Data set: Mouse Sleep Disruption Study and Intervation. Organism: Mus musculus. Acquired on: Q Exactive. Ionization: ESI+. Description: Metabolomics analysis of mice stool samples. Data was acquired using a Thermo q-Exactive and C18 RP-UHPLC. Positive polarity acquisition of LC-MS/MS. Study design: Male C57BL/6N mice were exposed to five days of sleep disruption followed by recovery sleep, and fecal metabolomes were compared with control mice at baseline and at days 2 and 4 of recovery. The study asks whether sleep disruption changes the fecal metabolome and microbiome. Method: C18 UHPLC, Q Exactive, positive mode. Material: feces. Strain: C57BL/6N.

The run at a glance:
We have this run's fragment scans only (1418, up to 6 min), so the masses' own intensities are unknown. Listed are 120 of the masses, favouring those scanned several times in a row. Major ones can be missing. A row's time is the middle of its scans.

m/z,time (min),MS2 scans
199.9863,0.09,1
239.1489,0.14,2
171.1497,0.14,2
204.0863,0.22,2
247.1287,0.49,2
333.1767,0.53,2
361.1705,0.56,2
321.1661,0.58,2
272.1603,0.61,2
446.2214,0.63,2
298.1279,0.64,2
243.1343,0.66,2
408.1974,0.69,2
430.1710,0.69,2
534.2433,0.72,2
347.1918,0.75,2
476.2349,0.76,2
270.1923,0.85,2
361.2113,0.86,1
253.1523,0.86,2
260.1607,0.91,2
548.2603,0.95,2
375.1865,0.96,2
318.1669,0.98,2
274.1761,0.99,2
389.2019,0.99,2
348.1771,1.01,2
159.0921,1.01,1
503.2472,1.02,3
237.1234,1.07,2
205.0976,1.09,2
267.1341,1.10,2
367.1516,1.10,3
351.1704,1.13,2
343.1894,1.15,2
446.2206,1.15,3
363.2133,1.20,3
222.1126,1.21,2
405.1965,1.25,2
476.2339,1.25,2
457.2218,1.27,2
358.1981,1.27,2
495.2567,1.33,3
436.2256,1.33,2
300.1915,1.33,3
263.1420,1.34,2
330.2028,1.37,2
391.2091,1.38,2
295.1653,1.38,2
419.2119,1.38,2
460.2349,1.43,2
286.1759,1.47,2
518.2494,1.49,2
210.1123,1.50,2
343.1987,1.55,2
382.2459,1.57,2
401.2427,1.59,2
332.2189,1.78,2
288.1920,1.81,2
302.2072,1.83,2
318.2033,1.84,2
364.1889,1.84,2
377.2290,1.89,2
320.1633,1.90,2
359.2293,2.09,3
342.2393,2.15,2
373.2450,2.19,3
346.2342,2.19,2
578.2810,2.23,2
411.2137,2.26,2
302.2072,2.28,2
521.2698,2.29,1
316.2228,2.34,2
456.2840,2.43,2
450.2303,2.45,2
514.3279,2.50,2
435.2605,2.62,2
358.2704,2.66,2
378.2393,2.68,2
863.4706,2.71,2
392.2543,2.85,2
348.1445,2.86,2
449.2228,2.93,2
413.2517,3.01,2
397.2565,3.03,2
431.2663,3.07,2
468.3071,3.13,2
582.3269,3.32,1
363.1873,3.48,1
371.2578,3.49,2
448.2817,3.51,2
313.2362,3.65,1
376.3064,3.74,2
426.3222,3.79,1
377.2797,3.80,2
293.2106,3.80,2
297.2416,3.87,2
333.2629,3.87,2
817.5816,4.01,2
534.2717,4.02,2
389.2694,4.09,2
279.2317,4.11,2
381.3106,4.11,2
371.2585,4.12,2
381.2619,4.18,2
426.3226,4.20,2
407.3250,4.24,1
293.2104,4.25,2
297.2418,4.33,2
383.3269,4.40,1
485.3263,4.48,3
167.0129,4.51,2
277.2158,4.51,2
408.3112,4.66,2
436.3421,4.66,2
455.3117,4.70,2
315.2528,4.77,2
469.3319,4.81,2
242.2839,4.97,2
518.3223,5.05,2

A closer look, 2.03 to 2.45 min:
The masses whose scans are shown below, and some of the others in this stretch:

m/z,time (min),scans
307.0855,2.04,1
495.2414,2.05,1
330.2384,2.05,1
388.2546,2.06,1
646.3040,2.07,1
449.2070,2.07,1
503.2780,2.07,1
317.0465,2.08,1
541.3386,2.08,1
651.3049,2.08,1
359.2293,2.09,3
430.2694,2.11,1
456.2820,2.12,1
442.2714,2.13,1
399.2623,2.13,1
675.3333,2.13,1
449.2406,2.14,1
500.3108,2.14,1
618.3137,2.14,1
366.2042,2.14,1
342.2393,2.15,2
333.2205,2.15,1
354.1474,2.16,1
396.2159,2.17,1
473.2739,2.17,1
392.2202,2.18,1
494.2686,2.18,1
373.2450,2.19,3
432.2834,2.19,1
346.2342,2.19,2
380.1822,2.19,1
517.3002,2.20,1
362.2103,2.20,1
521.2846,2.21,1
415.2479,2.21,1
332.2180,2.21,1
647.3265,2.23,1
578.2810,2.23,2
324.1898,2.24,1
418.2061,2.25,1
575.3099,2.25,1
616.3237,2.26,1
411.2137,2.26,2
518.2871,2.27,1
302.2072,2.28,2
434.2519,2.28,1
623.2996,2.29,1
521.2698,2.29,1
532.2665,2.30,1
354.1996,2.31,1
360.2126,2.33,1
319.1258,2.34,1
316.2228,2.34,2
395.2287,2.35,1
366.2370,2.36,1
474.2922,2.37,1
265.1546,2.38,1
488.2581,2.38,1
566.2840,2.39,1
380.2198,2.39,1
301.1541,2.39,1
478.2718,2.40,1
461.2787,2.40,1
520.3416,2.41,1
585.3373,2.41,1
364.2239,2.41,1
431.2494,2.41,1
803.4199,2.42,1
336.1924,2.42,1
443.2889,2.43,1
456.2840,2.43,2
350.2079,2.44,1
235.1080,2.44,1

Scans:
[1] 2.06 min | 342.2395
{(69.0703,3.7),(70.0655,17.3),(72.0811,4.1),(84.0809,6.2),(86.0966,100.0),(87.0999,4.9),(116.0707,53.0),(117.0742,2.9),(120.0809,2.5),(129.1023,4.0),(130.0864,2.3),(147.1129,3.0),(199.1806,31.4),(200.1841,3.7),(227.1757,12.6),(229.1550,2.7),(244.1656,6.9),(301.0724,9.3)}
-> Tentatively Ile-Ile-Pro, CCC(C)C(N)C(=O)NC(C(=O)N1CCCC1C(=O)O)C(C)CC or a related isomer (C17H31N3O4, [M+H]+). Estimated probability 0.52. Likely class: Carboxylic acids and derivatives.
Assigned peaks:
  70.0655 C4H8N+
  72.0811 C4H10N+
  84.0809 C5H10N+
  86.0966 C5H12N+
  116.0707 C5H10NO2+
  129.1023 C6H13N2O+
  199.1806 C11H23N2O+
  227.1757 C12H23N2O2+
  244.1656 C11H22N3O3+
Structure candidates for C17H31N3O4 [M+H]+, most likely first:
  Ile-Ile-Pro, CCC(C)C(N)C(=O)NC(C(=O)N1CCCC1C(=O)O)C(C)CC (25%)
  Ile-Leu-Pro, CCC(C)C(N)C(=O)NC(CC(C)C)C(=O)N1CCCC1C(=O)O (8%)
  Leu-Ile-Pro, CCC(C)C(NC(=O)C(N)CC(C)C)C(=O)N1CCCC1C(=O)O (5%)
  Leu-Leu-Pro, CC(C)CC(N)C(=O)NC(CC(C)C)C(=O)N1CCCC1C(=O)O (5%)
  not listed (57%)

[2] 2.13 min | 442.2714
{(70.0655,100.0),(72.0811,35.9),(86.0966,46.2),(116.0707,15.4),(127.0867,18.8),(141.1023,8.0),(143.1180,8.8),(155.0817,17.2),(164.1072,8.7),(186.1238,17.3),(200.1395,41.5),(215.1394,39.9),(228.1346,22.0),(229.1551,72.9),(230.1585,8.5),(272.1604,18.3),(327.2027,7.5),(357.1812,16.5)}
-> Low-mass fragments fit 116.0707 C5H10NO2+, 86.0966 C5H12N+, 72.0811 C4H10N+, 70.0655 C4H8N+. Candidate ion formulas, none certain: C25H36N3O4+, score 0.45. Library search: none.

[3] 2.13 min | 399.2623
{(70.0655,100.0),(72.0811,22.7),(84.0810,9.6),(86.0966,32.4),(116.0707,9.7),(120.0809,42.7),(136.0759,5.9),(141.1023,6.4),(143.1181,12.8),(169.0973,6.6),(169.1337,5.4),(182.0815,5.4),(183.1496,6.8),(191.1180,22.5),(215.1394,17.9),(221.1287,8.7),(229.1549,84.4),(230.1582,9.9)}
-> Tentatively CCC(C)C(NC(=O)C1CCCN1C(=O)C(NC(=O)C(C)N)C(C)C)C(=O)O or a related isomer (C19H34N4O5, [M+H]+). Estimated probability 0.52. Likely class: Polypeptides.
Assigned peaks:
  70.0655 C4H8N+
  72.0811 C4H10N+
  84.0810 C5H10N+
  86.0966 C5H12N+
  116.0707 C5H10NO2+
  136.0759 C8H10NO+
  141.1023 C7H13N2O+
  143.1181 C7H15N2O+
  169.0973 C8H13N2O2+
  169.1337 C9H17N2O+
  182.0815 C9H12NO3+
  183.1496 C10H19N2O+
  191.1180 C11H15N2O+
  215.1394 C10H19N2O3+
  221.1287 C12H17N2O2+
  229.1549 C11H21N2O3+
Structure candidates for C19H34N4O5 [M+H]+, most likely first:
  CCC(C)C(NC(=O)C1CCCN1C(=O)C(NC(=O)C(C)N)C(C)C)C(=O)O (12%)
  CCC(C)C(NC(=O)C1CCCN1C(=O)C(C)NC(=O)C(N)C(C)C)C(=O)O (in silico) (4%)
  not listed (84%)

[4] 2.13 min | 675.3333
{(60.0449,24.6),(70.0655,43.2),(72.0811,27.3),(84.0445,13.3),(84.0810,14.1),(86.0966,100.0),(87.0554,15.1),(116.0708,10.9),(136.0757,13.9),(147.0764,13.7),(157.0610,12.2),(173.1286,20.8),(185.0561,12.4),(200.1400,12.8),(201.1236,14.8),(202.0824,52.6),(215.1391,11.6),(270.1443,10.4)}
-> Low-mass fragments fit 157.0610 C6H9N2O3+, 147.0764 C5H11N2O3+, 116.0708 C5H10NO2+, 87.0554 C3H7N2O+, 86.0966 C5H12N+, 84.0810 C5H10N+, 84.0445 C4H6NO+, 72.0811 C4H10N+, 70.0655 C4H8N+, 60.0449 C2H6NO+. Formula: undetermined. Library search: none.

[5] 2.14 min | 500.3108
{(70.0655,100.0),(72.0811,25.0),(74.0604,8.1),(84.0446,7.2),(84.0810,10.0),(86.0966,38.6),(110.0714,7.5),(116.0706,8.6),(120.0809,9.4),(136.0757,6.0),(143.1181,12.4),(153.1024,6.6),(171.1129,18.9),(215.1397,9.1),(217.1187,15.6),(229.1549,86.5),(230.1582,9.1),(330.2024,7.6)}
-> C23H42N5O7+; most likely C23H41N5O7 as [M+H]+. No structure assigned. Estimated probability 0.85.
Assigned peaks:
  70.0655 C4H8N+
  72.0811 C4H10N+
  74.0604 C3H8NO+
  84.0446 C4H6NO+
  84.0810 C5H10N+
  86.0966 C5H12N+
  110.0714 C5H8N3+
  116.0706 C5H10NO2+
  136.0757 C8H10NO+
  143.1181 C7H15N2O+
  153.1024 C8H13N2O+
  171.1129 C8H15N2O2+
  215.1397 C10H19N2O3+
  217.1187 C9H17N2O4+
  229.1549 C11H21N2O3+
  330.2024 C15H28N3O5+

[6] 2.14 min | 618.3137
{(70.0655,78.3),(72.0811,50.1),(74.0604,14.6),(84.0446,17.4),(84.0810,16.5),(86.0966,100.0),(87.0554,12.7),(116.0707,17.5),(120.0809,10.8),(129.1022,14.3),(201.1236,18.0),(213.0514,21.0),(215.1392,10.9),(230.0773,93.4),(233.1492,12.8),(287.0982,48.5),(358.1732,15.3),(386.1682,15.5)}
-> Low-mass fragments fit 116.0707 C5H10NO2+, 87.0554 C3H7N2O+, 86.0966 C5H12N+, 84.0810 C5H10N+, 84.0446 C4H6NO+, 74.0604 C3H8NO+, 72.0811 C4H10N+, 70.0655 C4H8N+. Formula: undetermined. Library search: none.

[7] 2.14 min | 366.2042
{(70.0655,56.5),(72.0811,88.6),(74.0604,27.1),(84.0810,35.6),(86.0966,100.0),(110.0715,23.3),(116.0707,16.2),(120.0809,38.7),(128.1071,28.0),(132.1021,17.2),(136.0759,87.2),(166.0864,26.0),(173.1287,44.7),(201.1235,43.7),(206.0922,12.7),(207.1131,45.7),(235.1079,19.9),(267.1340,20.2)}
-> Tentatively Ser-Ile-Phe, CCC(C)C(NC(=O)C(N)CO)C(=O)NC(Cc1ccccc1)C(=O)O or a related isomer (C18H27N3O5, [M+H]+). Estimated probability 0.51. Likely class: Polypeptides.
Assigned peaks:
  70.0655 C4H8N+
  72.0811 C4H10N+
  74.0604 C3H8NO+
  84.0810 C5H10N+
  86.0966 C5H12N+
  110.0715 C5H8N3+
  116.0707 C5H10NO2+
  128.1071 C7H14NO+
  132.1021 C6H14NO2+
  136.0759 C8H10NO+
  166.0864 C9H12NO2+
  173.1287 C8H17N2O2+
  201.1235 C9H17N2O3+
  206.0922 C10H12N3O2+
  207.1131 C11H15N2O2+
  235.1079 C12H15N2O3+
  267.1340 C13H19N2O4+

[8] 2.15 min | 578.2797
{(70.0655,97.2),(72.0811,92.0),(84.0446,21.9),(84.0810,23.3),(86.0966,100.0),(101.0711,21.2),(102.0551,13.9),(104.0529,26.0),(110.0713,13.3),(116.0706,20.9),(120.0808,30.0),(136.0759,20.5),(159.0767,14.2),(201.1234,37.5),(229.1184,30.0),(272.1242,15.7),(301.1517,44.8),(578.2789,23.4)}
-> C25H41N5NaO9+; most likely C25H41N5O9 as [M+Na]+. No structure assigned. This scan alone may not settle the call. Estimated probability 0.84.
Assigned peaks:
  70.0655 C4H8N+
  72.0811 C4H10N+
  84.0446 C4H6NO+
  84.0810 C5H10N+
  86.0966 C5H12N+
  101.0711 C4H9N2O+
  102.0551 C4H8NO2+
  110.0713 C5H8N3+
  116.0706 C5H10NO2+
  136.0759 C8H10NO+
  159.0767 C6H11N2O3+
  201.1234 C9H17N2O3+
  229.1184 C10H17N2O4+
  272.1242 C11H18N3O5+
  578.2789 C25H41N5NaO9+ precursor

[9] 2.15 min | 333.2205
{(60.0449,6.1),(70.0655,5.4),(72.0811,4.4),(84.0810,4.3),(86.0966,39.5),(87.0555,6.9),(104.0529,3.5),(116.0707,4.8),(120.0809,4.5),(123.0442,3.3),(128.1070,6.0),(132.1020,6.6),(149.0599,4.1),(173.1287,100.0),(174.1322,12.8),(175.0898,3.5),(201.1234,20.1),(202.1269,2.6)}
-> Low-mass fragments fit 87.0555 C3H7N2O+, 86.0966 C5H12N+, 70.0655 C4H8N+, 60.0449 C2H6NO+. Candidate ion formulas, none certain: C16H33N2O3S+, score 0.33. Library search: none.

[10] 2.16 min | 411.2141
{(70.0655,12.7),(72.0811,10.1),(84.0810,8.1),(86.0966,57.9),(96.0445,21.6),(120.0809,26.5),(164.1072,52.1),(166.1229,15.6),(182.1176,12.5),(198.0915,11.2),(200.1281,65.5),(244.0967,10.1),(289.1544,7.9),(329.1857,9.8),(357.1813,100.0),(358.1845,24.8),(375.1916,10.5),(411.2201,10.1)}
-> C20H31N2O7+; most likely C20H30N2O7 as [M+H]+. No structure assigned. This scan alone may not settle the call. Estimated probability 0.71.
Assigned peaks:
  70.0655 C4H8N+
  72.0811 C4H10N+
  84.0810 C5H10N+
  86.0966 C5H12N+
  96.0445 C5H6NO+
  164.1072 C10H14NO+
  166.1229 C10H16NO+
  182.1176 C10H16NO2+
  198.0915 C13H12NO+
  200.1281 C10H18NO3+
  289.1544 C16H21N2O3+
  329.1857 C19H25N2O3+
  357.1813 C20H25N2O4+
  375.1916 C20H27N2O5+

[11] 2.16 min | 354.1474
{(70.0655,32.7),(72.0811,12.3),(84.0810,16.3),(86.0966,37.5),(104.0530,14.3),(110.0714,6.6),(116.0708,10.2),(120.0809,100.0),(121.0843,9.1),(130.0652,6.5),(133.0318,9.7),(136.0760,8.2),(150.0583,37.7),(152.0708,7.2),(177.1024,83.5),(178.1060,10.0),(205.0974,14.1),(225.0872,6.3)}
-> Low-mass fragments fit 130.0652 C9H8N+, 116.0708 C5H10NO2+, 86.0966 C5H12N+, 84.0810 C5H10N+, 72.0811 C4H10N+, 70.0655 C4H8N+. Candidate ion formulas, none certain: C16H24N3O4S+, score 0.11. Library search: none.

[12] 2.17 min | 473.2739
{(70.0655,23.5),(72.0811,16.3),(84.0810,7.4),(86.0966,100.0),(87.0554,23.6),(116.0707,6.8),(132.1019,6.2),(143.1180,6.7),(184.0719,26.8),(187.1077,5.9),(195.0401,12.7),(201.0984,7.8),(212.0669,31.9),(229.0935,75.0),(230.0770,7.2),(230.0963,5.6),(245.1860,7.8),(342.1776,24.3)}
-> C20H37N6O7+; most likely C20H36N6O7 as [M+H]+. No structure assigned. Estimated probability 0.86.
Assigned peaks:
  70.0655 C4H8N+
  72.0811 C4H10N+
  84.0810 C5H10N+
  86.0966 C5H12N+
  87.0554 C3H7N2O+
  116.0707 C5H10NO2+
  132.1019 C6H14NO2+
  143.1180 C7H15N2O+
  184.0719 C7H10N3O3+
  187.1077 C8H15N2O3+
  195.0401 C8H7N2O4+
  201.0984 C7H13N4O3+
  212.0669 C8H10N3O4+
  229.0935 C8H13N4O4+
  230.0770 C8H12N3O5+
  245.1860 C12H25N2O3+
  342.1776 C14H24N5O5+

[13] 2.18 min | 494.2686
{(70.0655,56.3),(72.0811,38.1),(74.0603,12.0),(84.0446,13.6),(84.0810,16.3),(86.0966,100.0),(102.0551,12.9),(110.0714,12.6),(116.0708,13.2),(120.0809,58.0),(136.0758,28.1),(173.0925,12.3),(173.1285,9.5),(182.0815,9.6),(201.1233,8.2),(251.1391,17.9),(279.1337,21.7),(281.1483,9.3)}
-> Low-mass fragments fit 116.0708 C5H10NO2+, 102.0551 C4H8NO2+, 86.0966 C5H12N+, 84.0810 C5H10N+, 84.0446 C4H6NO+, 74.0603 C3H8NO+, 72.0811 C4H10N+, 70.0655 C4H8N+. Candidate ion formulas, none certain: C25H40N3O5S+, score 0.15. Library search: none.

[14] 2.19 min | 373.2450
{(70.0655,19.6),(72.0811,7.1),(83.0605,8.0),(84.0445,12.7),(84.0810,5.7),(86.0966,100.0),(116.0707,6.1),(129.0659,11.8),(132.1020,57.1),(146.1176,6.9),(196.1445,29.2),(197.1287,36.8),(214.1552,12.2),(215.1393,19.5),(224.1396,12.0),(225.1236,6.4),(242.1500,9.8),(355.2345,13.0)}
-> Tentatively Gln-Leu-Ile, CCC(C)C(NC(=O)C(CC(C)C)NC(=O)C(N)CCC(N)=O)C(=O)O or a related isomer (C17H32N4O5, [M+H]+). Estimated probability 0.51. Likely class: Carboxylic acids and derivatives.
Assigned peaks:
  70.0655 C4H8N+
  72.0811 C4H10N+
  83.0605 C4H7N2+
  84.0445 C4H6NO+
  84.0810 C5H10N+
  86.0966 C5H12N+
  116.0707 C5H10NO2+
  129.0659 C5H9N2O2+
  132.1020 C6H14NO2+
  146.1176 C7H16NO2+
  196.1445 C10H18N3O+
  197.1287 C10H17N2O2+
  214.1552 C10H20N3O2+
  215.1393 C10H19N2O3+
  224.1396 C11H18N3O2+
  225.1236 C11H17N2O3+
  242.1500 C11H20N3O3+
  355.2345 C17H31N4O4+

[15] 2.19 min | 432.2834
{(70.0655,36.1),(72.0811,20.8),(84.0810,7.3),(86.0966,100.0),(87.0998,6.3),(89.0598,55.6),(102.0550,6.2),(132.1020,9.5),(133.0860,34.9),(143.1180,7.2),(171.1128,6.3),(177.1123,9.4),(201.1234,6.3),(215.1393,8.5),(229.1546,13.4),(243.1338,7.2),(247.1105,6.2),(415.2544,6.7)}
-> Low-mass fragments fit 102.0550 C4H8NO2+, 89.0598 C4H9O2+, 86.0966 C5H12N+, 84.0810 C5H10N+, 72.0811 C4H10N+, 70.0655 C4H8N+. Formula: undetermined. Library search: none.

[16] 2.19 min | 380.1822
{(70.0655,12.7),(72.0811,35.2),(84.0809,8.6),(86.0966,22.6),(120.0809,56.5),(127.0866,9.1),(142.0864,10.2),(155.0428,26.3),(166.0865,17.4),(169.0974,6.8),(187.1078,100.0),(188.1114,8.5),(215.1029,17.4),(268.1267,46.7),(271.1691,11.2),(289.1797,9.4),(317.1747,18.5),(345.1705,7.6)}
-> Tentatively Asp-Val-Phe, CC(C)C(NC(=O)C(N)CC(=O)O)C(=O)NC(Cc1ccccc1)C(=O)O or a related isomer (C18H25N3O6, [M+H]+). Estimated probability 0.63. Likely class: Polypeptides.
Assigned peaks:
  70.0655 C4H8N+
  72.0811 C4H10N+
  84.0809 C5H10N+
  86.0966 C5H12N+
  127.0866 C6H11N2O+
  142.0864 C7H12NO2+
  166.0865 C9H12NO2+
  169.0974 C8H13N2O2+
  187.1078 C8H15N2O3+
  215.1029 C9H15N2O4+
  271.1691 C16H21N3O+•
  317.1747 C17H23N3O3+•

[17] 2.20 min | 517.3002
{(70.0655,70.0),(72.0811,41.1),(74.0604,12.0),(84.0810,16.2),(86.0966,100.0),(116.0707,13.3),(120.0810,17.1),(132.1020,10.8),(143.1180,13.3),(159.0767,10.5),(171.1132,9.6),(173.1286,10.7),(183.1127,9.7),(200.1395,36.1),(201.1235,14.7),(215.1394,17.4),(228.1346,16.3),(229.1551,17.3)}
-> Low-mass fragments fit 159.0767 C6H11N2O3+, 116.0707 C5H10NO2+, 86.0966 C5H12N+, 84.0810 C5H10N+, 74.0604 C3H8NO+, 72.0811 C4H10N+, 70.0655 C4H8N+. Formula: undetermined. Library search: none.

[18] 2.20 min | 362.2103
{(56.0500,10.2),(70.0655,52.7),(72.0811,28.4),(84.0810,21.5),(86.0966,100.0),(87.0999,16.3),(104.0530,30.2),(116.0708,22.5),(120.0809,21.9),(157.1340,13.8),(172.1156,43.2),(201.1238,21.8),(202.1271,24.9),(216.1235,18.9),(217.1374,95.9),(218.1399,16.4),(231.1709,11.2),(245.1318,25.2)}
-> C16H32N3O4S+; most likely C16H31N3O4S as [M+H]+. No structure assigned. Estimated probability 0.83.
Assigned peaks:
  56.0500 C3H6N+
  70.0655 C4H8N+
  72.0811 C4H10N+
  84.0810 C5H10N+
  86.0966 C5H12N+
  104.0530 C4H10NS+
  116.0708 C5H10NO2+
  157.1340 C8H17N2O+
  172.1156 C9H18NS+
  201.1238 C9H17N2O3+
  202.1271 C10H20NOS+
  216.1235 C10H18NO4+
  217.1374 C10H21N2OS+
  231.1709 C11H23N2O3+
  245.1318 C11H21N2O2S+
Structure candidates for C16H31N3O4S [M+H]+, most likely first:
  Met-Ile-Val, CCC(C)C(NC(=O)C(N)CCSC)C(=O)NC(C(=O)O)C(C)C (11%)
  Met-Leu-Val, CSCCC(N)C(=O)NC(CC(C)C)C(=O)NC(C(=O)O)C(C)C (9%)
  not listed (80%)

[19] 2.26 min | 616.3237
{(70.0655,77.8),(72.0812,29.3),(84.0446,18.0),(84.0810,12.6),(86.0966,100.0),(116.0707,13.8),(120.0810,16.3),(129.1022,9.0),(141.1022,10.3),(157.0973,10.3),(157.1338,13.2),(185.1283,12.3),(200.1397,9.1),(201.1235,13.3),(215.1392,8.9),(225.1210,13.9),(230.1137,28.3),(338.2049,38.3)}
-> Low-mass fragments fit 116.0707 C5H10NO2+, 86.0966 C5H12N+, 84.0810 C5H10N+, 84.0446 C4H6NO+, 72.0812 C4H10N+, 70.0655 C4H8N+. Formula: undetermined. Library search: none.

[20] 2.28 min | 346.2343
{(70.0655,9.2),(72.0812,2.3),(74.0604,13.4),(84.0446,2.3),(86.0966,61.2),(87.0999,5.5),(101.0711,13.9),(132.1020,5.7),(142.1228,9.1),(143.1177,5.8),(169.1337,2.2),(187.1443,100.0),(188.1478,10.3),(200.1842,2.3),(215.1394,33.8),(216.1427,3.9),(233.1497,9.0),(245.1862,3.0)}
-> C16H32N3O5+; most likely C16H31N3O5 as [M+H]+. No structure assigned. Estimated probability 0.99. Likely class: Polypeptides.
Assigned peaks:
  70.0655 C4H8N+
  74.0604 C3H8NO+
  86.0966 C5H12N+
  101.0711 C4H9N2O+
  132.1020 C6H14NO2+
  142.1228 C8H16NO+
  143.1177 C7H15N2O+
  187.1443 C9H19N2O2+
  215.1394 C10H19N2O3+
  233.1497 C10H21N2O4+
Structure candidates for C16H31N3O5 [M+H]+, most likely first:
  Thr-Ile-Ile, CCC(C)C(NC(=O)C(NC(=O)C(N)C(C)O)C(C)CC)C(=O)O (13%)
  Thr-Ile-Leu, CCC(C)C(NC(=O)C(N)C(C)O)C(=O)NC(CC(C)C)C(=O)O (7%)
  Thr-Leu-Ile, CCC(C)C(NC(=O)C(CC(C)C)NC(=O)C(N)C(C)O)C(=O)O (5%)
  not listed (75%)

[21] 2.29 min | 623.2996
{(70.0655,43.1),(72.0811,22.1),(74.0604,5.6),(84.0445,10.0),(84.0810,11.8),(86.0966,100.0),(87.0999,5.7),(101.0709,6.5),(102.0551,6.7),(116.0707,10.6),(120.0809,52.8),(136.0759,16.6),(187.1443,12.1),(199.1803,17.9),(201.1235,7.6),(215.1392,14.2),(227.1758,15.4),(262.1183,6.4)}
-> Low-mass fragments fit 116.0707 C5H10NO2+, 102.0551 C4H8NO2+, 101.0709 C4H9N2O+, 86.0966 C5H12N+, 84.0810 C5H10N+, 84.0445 C4H6NO+, 74.0604 C3H8NO+, 72.0811 C4H10N+, 70.0655 C4H8N+. Formula: undetermined. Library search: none.

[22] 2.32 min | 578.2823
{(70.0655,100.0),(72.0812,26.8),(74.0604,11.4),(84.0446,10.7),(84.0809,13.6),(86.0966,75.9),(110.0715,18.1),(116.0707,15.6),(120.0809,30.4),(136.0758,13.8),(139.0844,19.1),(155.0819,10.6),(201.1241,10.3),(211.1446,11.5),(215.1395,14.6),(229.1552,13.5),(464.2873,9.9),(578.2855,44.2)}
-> C25H41N5NaO9+; most likely C25H41N5O9 as [M+Na]+. No structure assigned. This scan alone may not settle the call. Estimated probability 0.82.
Assigned peaks:
  70.0655 C4H8N+
  72.0812 C4H10N+
  74.0604 C3H8NO+
  84.0446 C4H6NO+
  84.0809 C5H10N+
  86.0966 C5H12N+
  110.0715 C5H8N3+
  116.0707 C5H10NO2+
  136.0758 C8H10NO+
  139.0844 C5H12N2NaO+
  155.0819 C7H11N2O2+
  211.1446 C11H19N2O2+
  215.1395 C10H19N2O3+
  578.2855 C25H41N5NaO9+ precursor

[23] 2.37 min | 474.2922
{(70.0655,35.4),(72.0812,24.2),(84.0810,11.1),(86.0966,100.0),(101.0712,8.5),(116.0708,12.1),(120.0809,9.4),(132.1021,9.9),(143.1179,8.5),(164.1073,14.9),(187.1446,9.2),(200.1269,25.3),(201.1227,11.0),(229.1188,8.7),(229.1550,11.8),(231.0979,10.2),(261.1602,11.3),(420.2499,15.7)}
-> Tentative composition C21H40N5O7+. This scan alone may not settle the call. Estimated probability 0.72.
Assigned peaks:
  70.0655 C4H8N+
  72.0812 C4H10N+
  84.0810 C5H10N+
  86.0966 C5H12N+
  101.0712 C4H9N2O+
  116.0708 C5H10NO2+
  132.1021 C6H14NO2+
  143.1179 C7H15N2O+
  164.1073 C10H14NO+
  187.1446 C9H19N2O2+
  201.1227 C9H17N2O3+
  229.1188 C10H17N2O4+
  229.1550 C11H21N2O3+
  231.0979 C9H15N2O5+

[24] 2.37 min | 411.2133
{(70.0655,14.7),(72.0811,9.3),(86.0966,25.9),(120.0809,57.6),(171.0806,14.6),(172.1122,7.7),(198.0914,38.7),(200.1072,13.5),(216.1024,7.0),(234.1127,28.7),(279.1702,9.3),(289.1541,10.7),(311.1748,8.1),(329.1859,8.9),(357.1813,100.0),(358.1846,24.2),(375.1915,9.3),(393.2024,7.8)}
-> C20H31N2O7+; most likely C20H30N2O7 as [M+H]+. No structure assigned. Estimated probability 0.80. Likely class: Carboxylic acids and derivatives.
Assigned peaks:
  70.0655 C4H8N+
  72.0811 C4H10N+
  86.0966 C5H12N+
  171.0806 C12H11O+
  172.1122 C12H14N+
  198.0914 C13H12NO+
  200.1072 C13H14NO+
  216.1024 C13H14NO2+
  234.1127 C13H16NO3+
  279.1702 C15H23N2O3+
  289.1541 C16H21N2O3+
  311.1748 C19H23N2O2+
  329.1859 C19H25N2O3+
  357.1813 C20H25N2O4+
  375.1915 C20H27N2O5+
  393.2024 C20H29N2O6+

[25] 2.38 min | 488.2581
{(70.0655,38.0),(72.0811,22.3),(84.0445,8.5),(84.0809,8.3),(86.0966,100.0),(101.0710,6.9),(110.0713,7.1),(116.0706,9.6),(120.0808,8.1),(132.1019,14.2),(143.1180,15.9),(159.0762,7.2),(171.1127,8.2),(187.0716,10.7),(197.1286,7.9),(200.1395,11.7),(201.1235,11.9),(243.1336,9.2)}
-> Low-mass fragments fit 159.0762 C6H11N2O3+, 116.0706 C5H10NO2+, 101.0710 C4H9N2O+, 86.0966 C5H12N+, 84.0809 C5H10N+, 84.0445 C4H6NO+, 72.0811 C4H10N+, 70.0655 C4H8N+. Formula: undetermined. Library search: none.

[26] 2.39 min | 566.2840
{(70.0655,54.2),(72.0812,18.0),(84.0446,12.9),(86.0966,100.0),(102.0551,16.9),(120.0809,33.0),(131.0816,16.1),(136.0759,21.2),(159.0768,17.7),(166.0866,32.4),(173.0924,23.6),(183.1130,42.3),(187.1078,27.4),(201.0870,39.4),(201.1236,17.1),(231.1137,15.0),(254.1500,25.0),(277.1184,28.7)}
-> Tentative composition C26H40N5O9+. This scan alone may not settle the call. Estimated probability 0.69.
Assigned peaks:
  70.0655 C4H8N+
  72.0812 C4H10N+
  84.0446 C4H6NO+
  86.0966 C5H12N+
  102.0551 C4H8NO2+
  131.0816 C5H11N2O2+
  136.0759 C8H10NO+
  159.0768 C6H11N2O3+
  166.0866 C9H12NO2+
  173.0924 C7H13N2O3+
  183.1130 C9H15N2O2+
  187.1078 C8H15N2O3+
  201.0870 C8H13N2O4+
  201.1236 C9H17N2O3+
  231.1137 C13H15N2O2+
  254.1500 C12H20N3O3+
  277.1184 C14H17N2O4+

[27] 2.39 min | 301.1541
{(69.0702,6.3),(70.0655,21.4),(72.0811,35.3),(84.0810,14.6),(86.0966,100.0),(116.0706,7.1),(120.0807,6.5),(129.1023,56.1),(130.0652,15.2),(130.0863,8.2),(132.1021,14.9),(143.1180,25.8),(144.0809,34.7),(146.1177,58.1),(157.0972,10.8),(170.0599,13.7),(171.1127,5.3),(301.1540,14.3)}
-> Tentative composition C17H21N2O3+. This scan alone may not settle the call. Estimated probability 0.82.
Assigned peaks:
  69.0702 C5H9+
  70.0655 C4H8N+
  72.0811 C4H10N+
  84.0810 C5H10N+
  86.0966 C5H12N+
  116.0706 C5H10NO2+
  129.1023 C6H13N2O+
  130.0652 C9H8N+
  130.0863 C6H12NO2+
  132.1021 C6H14NO2+
  143.1180 C7H15N2O+
  144.0809 C10H10N+
  146.1177 C7H16NO2+
  157.0972 C7H13N2O2+
  170.0599 C11H8NO+
  171.1127 C8H15N2O2+
  301.1540 C17H21N2O3+ precursor

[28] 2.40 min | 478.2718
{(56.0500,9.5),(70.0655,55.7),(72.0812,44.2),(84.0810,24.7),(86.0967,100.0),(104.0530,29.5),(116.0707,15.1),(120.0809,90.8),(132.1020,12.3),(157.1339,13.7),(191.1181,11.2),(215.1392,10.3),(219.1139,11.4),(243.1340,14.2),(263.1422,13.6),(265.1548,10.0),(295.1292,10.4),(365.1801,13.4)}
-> Low-mass fragments fit 157.1339 C8H17N2O+, 116.0707 C5H10NO2+, 86.0967 C5H12N+, 84.0810 C5H10N+, 72.0812 C4H10N+, 70.0655 C4H8N+, 56.0500 C3H6N+. Formula: undetermined. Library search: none.

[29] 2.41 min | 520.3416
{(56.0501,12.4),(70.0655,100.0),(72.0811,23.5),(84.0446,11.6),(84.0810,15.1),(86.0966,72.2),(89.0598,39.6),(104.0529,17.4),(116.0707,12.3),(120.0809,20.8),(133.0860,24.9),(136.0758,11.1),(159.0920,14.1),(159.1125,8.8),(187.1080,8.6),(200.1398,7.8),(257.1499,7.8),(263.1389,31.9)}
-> Tentative composition C25H50N3O6S+. The call may need more than this one scan. Estimated probability 0.61.
Assigned peaks:
  56.0501 C3H6N+
  70.0655 C4H8N+
  72.0811 C4H10N+
  84.0446 C4H6NO+
  84.0810 C5H10N+
  86.0966 C5H12N+
  104.0529 C4H10NS+
  116.0707 C5H10NO2+
  136.0758 C8H10NO+
  159.0920 C10H11N2+
  159.1125 C7H15N2O2+
  187.1080 C8H15N2O3+
  200.1398 C9H18N3O2+
  257.1499 C12H21N2O4+
  263.1389 C14H19N2O3+

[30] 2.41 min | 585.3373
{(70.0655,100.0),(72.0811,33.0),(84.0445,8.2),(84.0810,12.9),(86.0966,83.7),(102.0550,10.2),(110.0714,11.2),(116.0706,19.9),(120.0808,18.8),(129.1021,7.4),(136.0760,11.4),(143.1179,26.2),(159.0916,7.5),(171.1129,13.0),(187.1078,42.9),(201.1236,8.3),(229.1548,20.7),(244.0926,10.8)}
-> Low-mass fragments fit 159.0916 C10H11N2+, 116.0706 C5H10NO2+, 102.0550 C4H8NO2+, 86.0966 C5H12N+, 84.0810 C5H10N+, 84.0445 C4H6NO+, 72.0811 C4H10N+, 70.0655 C4H8N+. Candidate ion formulas, none certain: C29H49N2O10+, score 0.20. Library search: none.

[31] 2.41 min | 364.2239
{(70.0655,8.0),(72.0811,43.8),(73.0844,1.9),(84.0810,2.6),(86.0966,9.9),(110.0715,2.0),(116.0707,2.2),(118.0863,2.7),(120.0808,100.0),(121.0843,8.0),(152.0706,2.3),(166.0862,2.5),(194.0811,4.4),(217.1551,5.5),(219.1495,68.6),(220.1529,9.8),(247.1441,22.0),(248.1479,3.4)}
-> Tentatively Val-Phe-Val, CC(C)C(N)C(=O)NC(Cc1ccccc1)C(=O)NC(C(=O)O)C(C)C or a related isomer (C19H29N3O4, [M+H]+). Estimated probability 0.52. Likely class: Polypeptides.
Assigned peaks:
  70.0655 C4H8N+
  72.0811 C4H10N+
  86.0966 C5H12N+
  194.0811 C10H12NO3+
  217.1551 C10H21N2O3+
  219.1495 C13H19N2O+
  247.1441 C14H19N2O2+

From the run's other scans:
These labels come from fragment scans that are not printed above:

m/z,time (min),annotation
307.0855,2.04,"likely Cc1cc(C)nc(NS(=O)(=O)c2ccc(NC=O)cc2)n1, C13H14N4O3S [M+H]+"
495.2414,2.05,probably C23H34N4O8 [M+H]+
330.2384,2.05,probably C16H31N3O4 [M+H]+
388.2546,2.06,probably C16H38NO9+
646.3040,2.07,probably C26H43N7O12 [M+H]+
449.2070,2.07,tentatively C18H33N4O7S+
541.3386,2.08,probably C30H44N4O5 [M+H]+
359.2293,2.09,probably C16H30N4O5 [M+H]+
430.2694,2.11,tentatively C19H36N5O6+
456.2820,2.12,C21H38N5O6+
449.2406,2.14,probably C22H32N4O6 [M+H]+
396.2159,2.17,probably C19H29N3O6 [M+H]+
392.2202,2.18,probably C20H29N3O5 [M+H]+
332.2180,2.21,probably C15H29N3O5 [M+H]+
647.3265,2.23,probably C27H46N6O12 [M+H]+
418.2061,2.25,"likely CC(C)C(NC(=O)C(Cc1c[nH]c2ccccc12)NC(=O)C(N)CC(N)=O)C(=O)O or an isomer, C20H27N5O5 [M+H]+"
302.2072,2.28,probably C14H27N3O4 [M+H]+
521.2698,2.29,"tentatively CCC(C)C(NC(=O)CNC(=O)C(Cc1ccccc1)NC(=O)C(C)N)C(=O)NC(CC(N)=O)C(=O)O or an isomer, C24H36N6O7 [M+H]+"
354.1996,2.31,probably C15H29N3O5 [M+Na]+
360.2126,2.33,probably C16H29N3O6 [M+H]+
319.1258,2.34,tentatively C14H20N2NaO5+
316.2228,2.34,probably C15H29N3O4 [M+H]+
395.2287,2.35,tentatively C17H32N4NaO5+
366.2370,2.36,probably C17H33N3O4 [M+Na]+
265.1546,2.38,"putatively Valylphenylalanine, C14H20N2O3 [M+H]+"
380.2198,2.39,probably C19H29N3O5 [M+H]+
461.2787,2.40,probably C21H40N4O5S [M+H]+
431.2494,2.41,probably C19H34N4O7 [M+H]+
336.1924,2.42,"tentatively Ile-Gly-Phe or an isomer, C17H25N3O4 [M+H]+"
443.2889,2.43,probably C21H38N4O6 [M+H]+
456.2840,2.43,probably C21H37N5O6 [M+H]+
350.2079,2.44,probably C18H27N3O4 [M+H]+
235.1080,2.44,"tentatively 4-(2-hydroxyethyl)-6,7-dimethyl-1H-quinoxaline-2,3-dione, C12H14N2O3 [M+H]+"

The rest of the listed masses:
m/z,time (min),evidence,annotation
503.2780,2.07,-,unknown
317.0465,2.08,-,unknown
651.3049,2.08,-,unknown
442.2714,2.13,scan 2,unknown
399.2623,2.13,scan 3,"tentatively CCC(C)C(NC(=O)C1CCCN1C(=O)C(NC(=O)C(C)N)C(C)C)C(=O)O or an isomer, C19H34N4O5 [M+H]+"
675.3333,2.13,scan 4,unknown
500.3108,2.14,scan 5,probably C23H41N5O7 [M+H]+
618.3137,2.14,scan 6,unknown
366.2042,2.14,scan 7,"tentatively Ser-Ile-Phe or an isomer, C18H27N3O5 [M+H]+"
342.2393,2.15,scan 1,"tentatively Ile-Ile-Pro or an isomer, C17H31N3O4 [M+H]+"
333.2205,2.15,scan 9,unknown
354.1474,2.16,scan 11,unknown
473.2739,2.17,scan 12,probably C20H36N6O7 [M+H]+
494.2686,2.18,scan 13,unknown
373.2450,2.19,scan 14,"tentatively Gln-Leu-Ile or an isomer, C17H32N4O5 [M+H]+"
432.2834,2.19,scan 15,unknown
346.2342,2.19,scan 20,probably C16H31N3O5 [M+H]+
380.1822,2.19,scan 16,"tentatively Asp-Val-Phe or an isomer, C18H25N3O6 [M+H]+"
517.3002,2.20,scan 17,unknown
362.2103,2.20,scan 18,probably C16H31N3O4S [M+H]+
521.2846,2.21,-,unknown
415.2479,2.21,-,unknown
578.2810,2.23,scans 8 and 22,probably C25H41N5O9 [M+Na]+
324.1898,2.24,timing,probably [M+Na]+ of the molecule that gives 302.2072 (C14H27N3O4)
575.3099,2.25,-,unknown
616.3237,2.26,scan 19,unknown
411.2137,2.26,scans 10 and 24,probably C20H30N2O7 [M+H]+
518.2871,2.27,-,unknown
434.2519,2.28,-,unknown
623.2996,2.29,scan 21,unknown
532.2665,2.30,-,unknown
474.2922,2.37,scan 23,tentatively C21H40N5O7+
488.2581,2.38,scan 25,unknown
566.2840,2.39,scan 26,tentatively C26H40N5O9+
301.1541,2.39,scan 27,tentatively C17H21N2O3+
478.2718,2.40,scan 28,unknown
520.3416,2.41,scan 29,tentatively C25H50N3O6S+
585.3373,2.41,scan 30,unknown
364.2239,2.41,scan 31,"tentatively Val-Phe-Val or an isomer, C19H29N3O4 [M+H]+"
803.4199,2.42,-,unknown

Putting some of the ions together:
- At 2.28 min, 2 masses probably come from one molecule, C14H27N3O4: 302.2072 [M+H]+ and 324.1898 [M+Na]+.